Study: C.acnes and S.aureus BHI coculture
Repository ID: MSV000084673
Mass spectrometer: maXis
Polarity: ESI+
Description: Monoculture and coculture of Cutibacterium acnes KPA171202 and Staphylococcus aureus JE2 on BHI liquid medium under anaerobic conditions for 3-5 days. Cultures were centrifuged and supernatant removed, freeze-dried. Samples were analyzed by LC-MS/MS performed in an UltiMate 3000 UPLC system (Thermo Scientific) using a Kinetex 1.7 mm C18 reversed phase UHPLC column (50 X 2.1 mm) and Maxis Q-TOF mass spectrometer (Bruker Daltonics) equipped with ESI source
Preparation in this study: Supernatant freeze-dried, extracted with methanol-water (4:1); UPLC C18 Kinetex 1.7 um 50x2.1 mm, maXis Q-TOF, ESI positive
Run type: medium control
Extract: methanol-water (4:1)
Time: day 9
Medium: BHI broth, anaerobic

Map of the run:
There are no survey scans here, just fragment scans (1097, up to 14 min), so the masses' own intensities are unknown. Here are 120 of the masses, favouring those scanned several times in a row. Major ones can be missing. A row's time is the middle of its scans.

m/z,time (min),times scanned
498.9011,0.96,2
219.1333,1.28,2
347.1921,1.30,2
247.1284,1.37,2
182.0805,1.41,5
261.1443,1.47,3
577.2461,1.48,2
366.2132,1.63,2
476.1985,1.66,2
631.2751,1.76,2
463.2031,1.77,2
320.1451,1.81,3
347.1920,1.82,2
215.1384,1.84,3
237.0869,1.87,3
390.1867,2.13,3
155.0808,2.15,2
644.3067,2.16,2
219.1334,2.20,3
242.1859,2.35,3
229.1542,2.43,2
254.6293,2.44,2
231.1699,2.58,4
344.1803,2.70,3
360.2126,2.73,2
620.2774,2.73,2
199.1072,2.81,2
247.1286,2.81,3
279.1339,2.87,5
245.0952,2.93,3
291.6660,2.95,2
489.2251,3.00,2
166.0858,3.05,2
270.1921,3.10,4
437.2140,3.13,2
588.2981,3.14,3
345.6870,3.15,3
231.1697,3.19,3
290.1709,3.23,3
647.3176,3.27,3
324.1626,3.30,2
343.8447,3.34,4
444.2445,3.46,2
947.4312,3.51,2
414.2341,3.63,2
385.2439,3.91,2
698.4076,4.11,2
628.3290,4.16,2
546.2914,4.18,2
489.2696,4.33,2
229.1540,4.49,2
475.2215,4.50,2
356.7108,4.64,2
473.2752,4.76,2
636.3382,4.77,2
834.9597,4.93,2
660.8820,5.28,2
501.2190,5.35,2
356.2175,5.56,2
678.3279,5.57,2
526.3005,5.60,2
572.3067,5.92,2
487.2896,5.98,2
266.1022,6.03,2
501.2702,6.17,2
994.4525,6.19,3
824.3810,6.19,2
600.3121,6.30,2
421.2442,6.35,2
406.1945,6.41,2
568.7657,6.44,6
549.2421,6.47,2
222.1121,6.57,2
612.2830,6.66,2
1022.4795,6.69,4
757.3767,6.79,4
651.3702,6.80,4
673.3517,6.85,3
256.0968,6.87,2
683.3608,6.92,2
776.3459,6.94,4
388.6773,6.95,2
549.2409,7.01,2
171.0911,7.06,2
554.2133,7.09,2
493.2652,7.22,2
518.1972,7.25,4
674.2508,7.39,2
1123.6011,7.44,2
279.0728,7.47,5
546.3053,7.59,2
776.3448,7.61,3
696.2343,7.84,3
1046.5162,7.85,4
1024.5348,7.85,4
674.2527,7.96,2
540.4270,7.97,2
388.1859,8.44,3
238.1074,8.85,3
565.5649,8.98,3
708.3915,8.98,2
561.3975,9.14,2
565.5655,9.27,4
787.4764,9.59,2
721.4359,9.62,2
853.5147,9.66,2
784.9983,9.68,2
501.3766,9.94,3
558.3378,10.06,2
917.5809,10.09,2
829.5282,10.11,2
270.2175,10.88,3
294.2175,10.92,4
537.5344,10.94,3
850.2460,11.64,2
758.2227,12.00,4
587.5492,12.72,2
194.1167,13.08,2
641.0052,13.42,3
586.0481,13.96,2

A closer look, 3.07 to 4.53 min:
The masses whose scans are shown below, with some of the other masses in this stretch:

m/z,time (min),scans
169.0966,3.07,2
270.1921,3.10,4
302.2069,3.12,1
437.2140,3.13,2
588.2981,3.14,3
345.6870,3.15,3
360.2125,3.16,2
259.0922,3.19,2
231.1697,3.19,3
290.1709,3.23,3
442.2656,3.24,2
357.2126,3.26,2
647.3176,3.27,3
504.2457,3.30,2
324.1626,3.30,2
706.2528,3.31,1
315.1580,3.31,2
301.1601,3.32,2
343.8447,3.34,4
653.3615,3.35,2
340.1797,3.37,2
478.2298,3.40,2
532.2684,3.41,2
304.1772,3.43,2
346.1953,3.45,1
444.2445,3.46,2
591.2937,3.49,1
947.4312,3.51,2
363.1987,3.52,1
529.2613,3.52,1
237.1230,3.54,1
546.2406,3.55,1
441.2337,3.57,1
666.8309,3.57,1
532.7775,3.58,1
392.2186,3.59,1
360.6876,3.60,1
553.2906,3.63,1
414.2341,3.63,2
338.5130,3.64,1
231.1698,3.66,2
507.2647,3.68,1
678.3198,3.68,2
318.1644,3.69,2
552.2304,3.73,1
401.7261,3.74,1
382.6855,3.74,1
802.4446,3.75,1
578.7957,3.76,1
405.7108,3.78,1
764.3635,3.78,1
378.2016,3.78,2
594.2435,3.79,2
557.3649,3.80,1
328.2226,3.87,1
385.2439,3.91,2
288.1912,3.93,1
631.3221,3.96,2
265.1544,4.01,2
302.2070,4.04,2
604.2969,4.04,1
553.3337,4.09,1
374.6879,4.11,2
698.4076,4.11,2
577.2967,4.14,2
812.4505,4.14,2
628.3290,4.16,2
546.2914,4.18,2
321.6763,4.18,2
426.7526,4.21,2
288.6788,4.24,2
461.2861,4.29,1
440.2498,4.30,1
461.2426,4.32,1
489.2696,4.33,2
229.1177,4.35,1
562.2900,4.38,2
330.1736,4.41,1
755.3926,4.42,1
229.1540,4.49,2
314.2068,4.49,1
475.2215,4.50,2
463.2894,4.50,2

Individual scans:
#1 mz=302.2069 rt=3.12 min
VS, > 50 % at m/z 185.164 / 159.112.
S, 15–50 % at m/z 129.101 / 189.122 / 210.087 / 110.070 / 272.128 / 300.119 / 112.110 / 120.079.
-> Tentative composition C14H28N3O4+.

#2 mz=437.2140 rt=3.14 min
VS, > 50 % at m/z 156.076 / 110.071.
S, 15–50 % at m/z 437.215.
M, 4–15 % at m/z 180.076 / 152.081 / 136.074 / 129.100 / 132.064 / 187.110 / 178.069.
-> Fragments with one fitting formula: 152.081 C7H10N3O+, 132.064 C5H10NO3+, 110.071 C5H8N3+. Tentative formulas, best first: C19H29N6O6+, score 0.23.

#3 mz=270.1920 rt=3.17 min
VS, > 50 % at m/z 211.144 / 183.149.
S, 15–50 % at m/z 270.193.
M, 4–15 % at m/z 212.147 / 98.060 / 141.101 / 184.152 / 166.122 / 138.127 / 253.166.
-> Tentatively cyclo(L-Leu-Arg), CC(C)CC1NC(=O)C(CCCNC(=N)N)NC1=O or a related isomer (C12H23N5O2, [M+H]+). (p = 0.51).
Chance of each structure for C12H23N5O2 [M+H]+: 36% cyclo(L-Leu-Arg), CC(C)CC1NC(=O)C(CCCNC(=N)N)NC1=O; 8% CCC(C)C1NC(=O)C(CCCNC(=N)N)NC1=O (in silico); 56% not listed
Peaks: 270.193 C12H24N5O2+ (precursor); 211.144 C11H19N2O2+; 183.149 C10H19N2O+; 166.122 C10H16NO+; 141.101 C7H13N2O+; 138.127 C9H16N+; 98.060 C5H8NO+

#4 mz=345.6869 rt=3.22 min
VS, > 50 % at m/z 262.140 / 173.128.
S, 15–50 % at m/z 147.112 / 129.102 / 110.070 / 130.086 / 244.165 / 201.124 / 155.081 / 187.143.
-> Fragments with one fitting formula: 130.086 C6H12NO2+, 129.102 C6H13N2O+, 110.070 C5H8N3+.

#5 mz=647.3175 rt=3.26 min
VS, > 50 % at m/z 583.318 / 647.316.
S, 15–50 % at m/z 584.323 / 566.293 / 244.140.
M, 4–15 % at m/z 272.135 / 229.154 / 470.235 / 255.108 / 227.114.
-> Tentative composition C26H47N8O9S+. (p = 0.87).
Peaks: 647.316 C26H47N8O9S+ (precursor); 272.135 C10H18N5O4+; 244.140 C9H18N5O3+; 229.154 C11H21N2O3+

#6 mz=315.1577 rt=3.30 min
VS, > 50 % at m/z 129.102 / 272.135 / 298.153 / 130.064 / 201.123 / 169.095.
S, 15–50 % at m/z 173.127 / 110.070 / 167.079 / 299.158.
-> Fragments with one fitting formula: 130.064 C9H8N+, 129.102 C6H13N2O+.

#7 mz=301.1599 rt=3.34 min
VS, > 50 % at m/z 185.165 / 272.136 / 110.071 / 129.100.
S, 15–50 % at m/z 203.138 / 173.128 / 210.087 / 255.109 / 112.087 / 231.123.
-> Unassigned.

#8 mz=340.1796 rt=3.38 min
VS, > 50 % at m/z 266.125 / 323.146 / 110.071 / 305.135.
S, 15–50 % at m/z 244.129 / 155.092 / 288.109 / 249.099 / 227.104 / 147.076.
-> Fragments with one fitting formula: 155.092 C6H11N4O+, 110.071 C5H8N3+.

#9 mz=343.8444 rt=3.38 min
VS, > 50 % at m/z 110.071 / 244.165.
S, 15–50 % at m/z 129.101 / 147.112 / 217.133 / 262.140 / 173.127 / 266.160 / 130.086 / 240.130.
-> Fragments with one fitting formula: 130.086 C6H12NO2+, 110.071 C5H8N3+.

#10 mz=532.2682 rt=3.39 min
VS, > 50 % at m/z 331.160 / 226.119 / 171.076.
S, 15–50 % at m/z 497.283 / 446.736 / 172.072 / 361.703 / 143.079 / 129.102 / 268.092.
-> Fragments with one fitting formula: 171.076 C7H11N2O3+, 129.102 C6H13N2O+.

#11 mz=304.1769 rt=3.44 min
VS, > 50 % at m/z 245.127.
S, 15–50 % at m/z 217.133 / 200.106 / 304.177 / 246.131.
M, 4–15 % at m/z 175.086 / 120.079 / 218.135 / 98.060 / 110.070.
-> Likely N=C(N)NCCCC1NC(=O)C(Cc2ccccc2)NC1=O or a close isomer (C15H21N5O2, [M+H]+). (p = 0.74). Class: Carboxylic acids and derivatives.
Peaks: 304.177 C15H22N5O2+ (precursor); 245.127 C14H17N2O2+; 217.133 C13H17N2O+; 200.106 C13H14NO+; 175.086 C10H11N2O+; 110.070 C5H8N3+; 98.060 C5H8NO+

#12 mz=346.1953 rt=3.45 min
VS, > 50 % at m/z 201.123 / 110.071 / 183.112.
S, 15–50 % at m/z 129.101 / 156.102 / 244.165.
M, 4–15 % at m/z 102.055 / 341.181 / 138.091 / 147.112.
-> Fragments with one fitting formula: 147.112 C6H15N2O2+, 138.091 C8H12NO+, 110.071 C5H8N3+, 102.055 C4H8NO2+.

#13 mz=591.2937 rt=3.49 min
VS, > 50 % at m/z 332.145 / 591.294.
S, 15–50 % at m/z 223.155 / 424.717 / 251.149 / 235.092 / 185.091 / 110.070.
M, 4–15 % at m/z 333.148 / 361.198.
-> Fragments with one fitting formula: 110.070 C5H8N3+.

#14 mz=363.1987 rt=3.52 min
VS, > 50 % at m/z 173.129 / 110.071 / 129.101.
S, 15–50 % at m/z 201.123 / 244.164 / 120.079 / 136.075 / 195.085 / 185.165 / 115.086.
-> Fragments with one fitting formula: 115.086 C5H11N2O+, 110.071 C5H8N3+.

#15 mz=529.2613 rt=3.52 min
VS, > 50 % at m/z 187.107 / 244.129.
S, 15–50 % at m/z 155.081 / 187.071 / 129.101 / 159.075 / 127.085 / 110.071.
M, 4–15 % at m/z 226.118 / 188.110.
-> Tentative composition C22H37N6O9+. (p = 0.67).
Chance of each structure for C22H36N6O9 [M+H]+: 12% CC(NC(=O)C1CCCN1C(=O)CNC(=O)C(NC(=O)C(CCC(=O)O)NC(=O)CN)C(C)C)C(=O)O (in silico); 88% not listed
Peaks: 244.129 C10H18N3O4+; 226.118 C10H16N3O3+; 187.107 C8H15N2O3+; 187.071 C7H11N2O4+; 159.075 C6H11N2O3+; 155.081 C7H11N2O2+; 129.101 C6H13N2O+; 127.085 C6H11N2O+; 110.071 C5H8N3+

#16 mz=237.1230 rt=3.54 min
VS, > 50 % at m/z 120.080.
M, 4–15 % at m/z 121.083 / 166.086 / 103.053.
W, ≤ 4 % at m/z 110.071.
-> C12H17N2O3+; most likely C12H16N2O3 as [M+H]+. No structure assigned. (p = 0.97).
Chance of each structure for C12H16N2O3 [M+H]+: 14% 2-(ethylcarbamoylamino)-3-phenylpropanoic acid, CCNC(=O)NC(Cc1ccccc1)C(=O)O; 11% Ala-phe, CC(N)C(=O)NC(Cc1ccccc1)C(=O)O; 5% beta-Ala-Phe, NCCC(=O)NC(Cc1ccccc1)C(=O)O; 70% not listed
Peaks: 166.086 C9H12NO2+; 120.080 C8H10N+; 103.053 C8H7+

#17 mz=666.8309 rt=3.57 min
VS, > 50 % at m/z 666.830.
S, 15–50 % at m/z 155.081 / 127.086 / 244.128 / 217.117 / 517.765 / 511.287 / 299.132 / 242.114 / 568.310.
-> Fragments with one fitting formula: 155.081 C7H11N2O2+.

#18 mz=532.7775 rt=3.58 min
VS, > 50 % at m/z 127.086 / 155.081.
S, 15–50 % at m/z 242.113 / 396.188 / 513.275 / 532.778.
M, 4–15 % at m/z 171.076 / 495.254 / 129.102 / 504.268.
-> Fragments with one fitting formula: 171.076 C7H11N2O3+, 129.102 C6H13N2O+.

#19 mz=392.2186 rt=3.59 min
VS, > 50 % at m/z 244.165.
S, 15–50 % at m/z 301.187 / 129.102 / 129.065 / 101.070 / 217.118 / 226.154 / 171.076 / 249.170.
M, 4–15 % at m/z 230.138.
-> Fragments with one fitting formula: 129.102 C6H13N2O+, 129.065 C5H9N2O2+, 101.070 C4H9N2O+.

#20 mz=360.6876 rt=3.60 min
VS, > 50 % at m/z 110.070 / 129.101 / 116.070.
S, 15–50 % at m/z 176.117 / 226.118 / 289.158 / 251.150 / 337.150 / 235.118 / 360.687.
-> Fragments with one fitting formula: 116.070 C5H10NO2+, 110.070 C5H8N3+.

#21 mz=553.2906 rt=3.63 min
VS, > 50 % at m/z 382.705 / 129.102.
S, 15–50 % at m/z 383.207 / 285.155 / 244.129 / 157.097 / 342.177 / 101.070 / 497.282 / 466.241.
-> Fragments with one fitting formula: 157.097 C7H13N2O2+, 129.102 C6H13N2O+, 101.070 C4H9N2O+.

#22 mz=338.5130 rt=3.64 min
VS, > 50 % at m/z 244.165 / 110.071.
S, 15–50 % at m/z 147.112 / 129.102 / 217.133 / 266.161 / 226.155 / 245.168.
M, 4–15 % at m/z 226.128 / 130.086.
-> Fragments with one fitting formula: 130.086 C6H12NO2+, 129.102 C6H13N2O+, 110.071 C5H8N3+.

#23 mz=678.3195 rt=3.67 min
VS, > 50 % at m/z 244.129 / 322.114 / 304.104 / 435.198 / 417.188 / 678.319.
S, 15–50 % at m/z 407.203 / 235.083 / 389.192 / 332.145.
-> Tentative composition C29H44N9O10+. (p = 0.61).
Peaks: 678.319 C29H44N9O10+ (precursor); 389.192 C18H25N6O4+

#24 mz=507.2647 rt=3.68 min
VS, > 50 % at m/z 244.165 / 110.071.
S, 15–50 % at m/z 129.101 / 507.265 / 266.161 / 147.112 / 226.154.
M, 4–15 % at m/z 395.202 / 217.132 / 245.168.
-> Fragments with one fitting formula: 147.112 C6H15N2O2+, 110.071 C5H8N3+.

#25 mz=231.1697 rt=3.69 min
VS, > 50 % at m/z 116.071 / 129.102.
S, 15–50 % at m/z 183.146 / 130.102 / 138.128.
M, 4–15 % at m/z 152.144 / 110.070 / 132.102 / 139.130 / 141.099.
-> C11H23N2O3+; most likely C11H22N2O3 as [M+H]+. No structure assigned. (p = 0.91).
Peaks: 132.102 C6H14NO2+; 129.102 C6H13N2O+; 116.071 C5H10NO2+

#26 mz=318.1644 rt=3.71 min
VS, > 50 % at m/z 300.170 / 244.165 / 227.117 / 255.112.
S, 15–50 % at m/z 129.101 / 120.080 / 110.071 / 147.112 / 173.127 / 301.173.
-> Fragments with one fitting formula: 147.112 C6H15N2O2+, 120.080 C8H10N+, 110.071 C5H8N3+.

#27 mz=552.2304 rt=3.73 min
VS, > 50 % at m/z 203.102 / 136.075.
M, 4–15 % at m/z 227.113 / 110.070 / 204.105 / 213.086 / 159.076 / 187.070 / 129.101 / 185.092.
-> Tentatively CC(NC(=O)C(N)CC(=O)O)C(=O)NC(Cc1ccc(O)cc1)C(=O)N1CCCC1C(=O)NC(CO)C(=O)O or a related isomer (C24H33N5O10, [M+H]+). (p = 0.53). Class: Polypeptides.
Peaks: 227.113 C9H15N4O3+; 213.086 C9H13N2O4+; 203.102 C8H15N2O4+; 187.070 C7H11N2O4+; 185.092 C8H13N2O3+; 159.076 C6H11N2O3+; 136.075 C8H10NO+; 129.101 C6H13N2O+; 110.070 C5H8N3+

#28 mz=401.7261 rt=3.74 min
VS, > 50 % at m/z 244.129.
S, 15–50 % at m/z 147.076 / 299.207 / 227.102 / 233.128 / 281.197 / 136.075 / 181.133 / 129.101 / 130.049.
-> Fragments with one fitting formula: 147.076 C5H11N2O3+, 130.049 C5H8NO3+.

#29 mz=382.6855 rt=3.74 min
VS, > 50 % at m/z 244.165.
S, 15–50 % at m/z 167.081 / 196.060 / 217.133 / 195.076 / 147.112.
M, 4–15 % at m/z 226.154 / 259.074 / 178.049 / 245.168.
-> Fragments with one fitting formula: 167.081 C8H11N2O2+, 147.112 C6H15N2O2+.

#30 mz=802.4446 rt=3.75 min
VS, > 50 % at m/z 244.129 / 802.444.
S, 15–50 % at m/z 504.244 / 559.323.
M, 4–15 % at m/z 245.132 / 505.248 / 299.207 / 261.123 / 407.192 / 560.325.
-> Tentatively CC(NC(=O)C(N)CCCCN)C(=O)NC(C(=O)N1CCCC1C(=O)NC(Cc1ccc(O)cc1)C(=O)N1CCCC1C(=O)NC(CCC(N)=O)C(=O)O)C(C)C or a related isomer (C38H59N9O10, [M+H]+). (p = 0.52). Class: Carboxylic acids and derivatives.
Peaks: 802.444 C38H60N9O10+ (precursor); 504.244 C24H34N5O7+; 299.207 C14H27N4O3+; 261.123 C14H17N2O3+

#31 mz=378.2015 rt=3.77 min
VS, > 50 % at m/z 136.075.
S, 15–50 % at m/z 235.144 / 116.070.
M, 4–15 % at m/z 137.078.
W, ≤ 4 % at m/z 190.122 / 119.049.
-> Likely Tyr-Val-Pro, CC(C)C(NC(=O)C(N)Cc1ccc(O)cc1)C(=O)N1CCCC1C(=O)O or a close isomer (C19H27N3O5, [M+H]+). (p = 0.79).
Peaks: 235.144 C13H19N2O2+; 136.075 C8H10NO+; 116.070 C5H10NO2+

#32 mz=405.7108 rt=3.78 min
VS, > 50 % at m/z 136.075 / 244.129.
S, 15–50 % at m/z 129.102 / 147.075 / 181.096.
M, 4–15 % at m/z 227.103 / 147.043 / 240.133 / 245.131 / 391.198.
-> Fragments with one fitting formula: 147.075 C5H11N2O3+, 136.075 C8H10NO+, 129.102 C6H13N2O+.

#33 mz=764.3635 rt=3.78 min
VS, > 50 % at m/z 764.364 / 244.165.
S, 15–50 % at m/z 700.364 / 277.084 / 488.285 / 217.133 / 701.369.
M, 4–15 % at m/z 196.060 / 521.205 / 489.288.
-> C35H54N7O10S+; most likely C35H53N7O10S as [M+H]+. No structure assigned. (p = 0.95).
Peaks: 764.364 C35H54N7O10S+ (precursor); 521.205 C24H33N4O7S+; 244.165 C11H22N3O3+; 217.133 C13H17N2O+

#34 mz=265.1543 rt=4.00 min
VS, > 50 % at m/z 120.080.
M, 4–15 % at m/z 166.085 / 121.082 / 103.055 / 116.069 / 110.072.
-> C14H21N2O3+; most likely C14H20N2O3 as [M+H]+. No structure assigned. (p = 0.97).
Peaks: 166.085 C9H12NO2+; 120.080 C8H10N+; 116.069 C5H10NO2+

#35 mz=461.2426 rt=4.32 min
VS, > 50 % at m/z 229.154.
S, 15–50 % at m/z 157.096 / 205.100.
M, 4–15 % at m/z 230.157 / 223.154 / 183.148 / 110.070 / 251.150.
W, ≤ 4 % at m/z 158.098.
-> Composition C20H37N4O6S+; not identified further. (p = 0.99). Class: Carboxylic acids and derivatives.
Peaks: 229.154 C11H21N2O3+; 223.154 C11H19N4O+; 183.148 C10H19N2O+; 157.096 C7H13N2O2+; 110.070 C5H8N3+

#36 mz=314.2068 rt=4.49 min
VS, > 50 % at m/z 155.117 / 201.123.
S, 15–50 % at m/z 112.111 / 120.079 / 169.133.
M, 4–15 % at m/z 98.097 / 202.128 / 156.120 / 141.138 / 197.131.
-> Composition C15H28N3O4+; not identified further. (p = 0.99). Class: Carboxylic acids and derivatives.
Peaks: 201.123 C9H17N2O3+; 169.133 C9H17N2O+; 155.117 C8H15N2O+; 141.138 C8H17N2+; 120.079 C8H10N+; 112.111 C7H14N+; 98.097 C6H12N+

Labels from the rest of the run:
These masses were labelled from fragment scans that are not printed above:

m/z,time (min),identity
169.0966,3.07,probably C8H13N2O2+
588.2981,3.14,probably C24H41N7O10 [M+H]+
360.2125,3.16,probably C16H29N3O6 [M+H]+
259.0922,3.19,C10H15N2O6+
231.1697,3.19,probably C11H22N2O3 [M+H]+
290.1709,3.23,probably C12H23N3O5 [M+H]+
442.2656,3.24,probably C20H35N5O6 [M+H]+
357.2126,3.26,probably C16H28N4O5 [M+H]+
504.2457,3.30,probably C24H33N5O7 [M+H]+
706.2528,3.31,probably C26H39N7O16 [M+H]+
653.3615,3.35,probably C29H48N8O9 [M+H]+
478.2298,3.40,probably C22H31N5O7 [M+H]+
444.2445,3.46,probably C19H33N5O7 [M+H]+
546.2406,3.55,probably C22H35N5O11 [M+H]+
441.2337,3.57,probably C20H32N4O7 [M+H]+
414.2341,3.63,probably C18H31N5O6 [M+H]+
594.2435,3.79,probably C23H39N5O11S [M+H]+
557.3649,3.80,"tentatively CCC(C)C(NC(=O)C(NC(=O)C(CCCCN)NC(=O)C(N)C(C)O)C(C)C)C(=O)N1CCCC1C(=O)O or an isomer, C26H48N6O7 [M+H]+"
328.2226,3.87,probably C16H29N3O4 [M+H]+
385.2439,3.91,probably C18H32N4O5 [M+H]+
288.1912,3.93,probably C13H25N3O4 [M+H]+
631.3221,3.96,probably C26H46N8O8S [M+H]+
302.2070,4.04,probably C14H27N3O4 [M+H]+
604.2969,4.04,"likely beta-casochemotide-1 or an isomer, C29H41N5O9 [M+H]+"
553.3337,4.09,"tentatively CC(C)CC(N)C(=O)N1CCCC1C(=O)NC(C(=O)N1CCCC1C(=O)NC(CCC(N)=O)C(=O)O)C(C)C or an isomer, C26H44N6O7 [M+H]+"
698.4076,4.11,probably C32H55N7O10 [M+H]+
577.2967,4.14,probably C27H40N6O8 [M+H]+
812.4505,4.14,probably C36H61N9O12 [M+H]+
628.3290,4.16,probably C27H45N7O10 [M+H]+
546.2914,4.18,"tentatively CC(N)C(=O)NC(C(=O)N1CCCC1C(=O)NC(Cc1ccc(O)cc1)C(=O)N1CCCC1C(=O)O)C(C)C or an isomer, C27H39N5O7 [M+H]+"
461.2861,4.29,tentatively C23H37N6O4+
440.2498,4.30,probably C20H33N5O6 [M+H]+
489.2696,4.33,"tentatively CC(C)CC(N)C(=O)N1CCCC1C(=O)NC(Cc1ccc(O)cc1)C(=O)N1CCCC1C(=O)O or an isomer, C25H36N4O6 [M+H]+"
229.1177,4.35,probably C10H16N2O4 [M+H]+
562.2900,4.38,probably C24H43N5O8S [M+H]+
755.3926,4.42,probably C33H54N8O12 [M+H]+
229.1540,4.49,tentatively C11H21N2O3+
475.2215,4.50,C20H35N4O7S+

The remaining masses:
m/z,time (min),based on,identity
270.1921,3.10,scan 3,"tentatively cyclo(L-Leu-Arg) or an isomer, C12H23N5O2 [M+H]+"
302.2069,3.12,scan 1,tentatively C14H28N3O4+
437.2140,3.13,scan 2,no label
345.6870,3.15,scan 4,no label
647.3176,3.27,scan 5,tentatively C26H47N8O9S+
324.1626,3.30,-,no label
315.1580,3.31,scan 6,no label
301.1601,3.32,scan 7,no label
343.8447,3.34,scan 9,no label
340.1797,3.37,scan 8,no label
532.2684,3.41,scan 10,no label
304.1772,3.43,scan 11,"likely N=C(N)NCCCC1NC(=O)C(Cc2ccccc2)NC1=O or an isomer, C15H21N5O2 [M+H]+"
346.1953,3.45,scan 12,no label
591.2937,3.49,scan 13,no label
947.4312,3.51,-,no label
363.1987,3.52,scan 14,no label
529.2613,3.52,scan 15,tentatively C22H37N6O9+
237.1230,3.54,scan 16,probably C12H16N2O3 [M+H]+
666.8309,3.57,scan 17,no label
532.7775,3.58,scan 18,no label
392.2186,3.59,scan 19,no label
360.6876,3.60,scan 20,no label
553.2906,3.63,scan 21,no label
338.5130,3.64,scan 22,no label
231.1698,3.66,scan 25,probably C11H22N2O3 [M+H]+
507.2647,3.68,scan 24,no label
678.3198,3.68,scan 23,tentatively C29H44N9O10+
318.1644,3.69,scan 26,no label
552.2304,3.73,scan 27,"tentatively CC(NC(=O)C(N)CC(=O)O)C(=O)NC(Cc1ccc(O)cc1)C(=O)N1CCCC1C(=O)NC(CO)C(=O)O or an isomer, C24H33N5O10 [M+H]+"
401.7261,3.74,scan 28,no label
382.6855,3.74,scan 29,no label
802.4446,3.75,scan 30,"tentatively CC(NC(=O)C(N)CCCCN)C(=O)NC(C(=O)N1CCCC1C(=O)NC(Cc1ccc(O)cc1)C(=O)N1CCCC1C(=O)NC(CCC(N)=O)C(=O)O)C(C)C or an isomer, C38H59N9O10 [M+H]+"
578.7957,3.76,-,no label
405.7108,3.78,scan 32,no label
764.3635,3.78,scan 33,probably C35H53N7O10S [M+H]+
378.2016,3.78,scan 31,"likely Tyr-Val-Pro or an isomer, C19H27N3O5 [M+H]+"
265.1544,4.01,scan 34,probably C14H20N2O3 [M+H]+
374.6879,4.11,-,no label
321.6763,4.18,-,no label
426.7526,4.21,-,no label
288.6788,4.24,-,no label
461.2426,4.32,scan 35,C20H37N4O6S+
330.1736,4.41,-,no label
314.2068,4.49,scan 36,C15H28N3O4+
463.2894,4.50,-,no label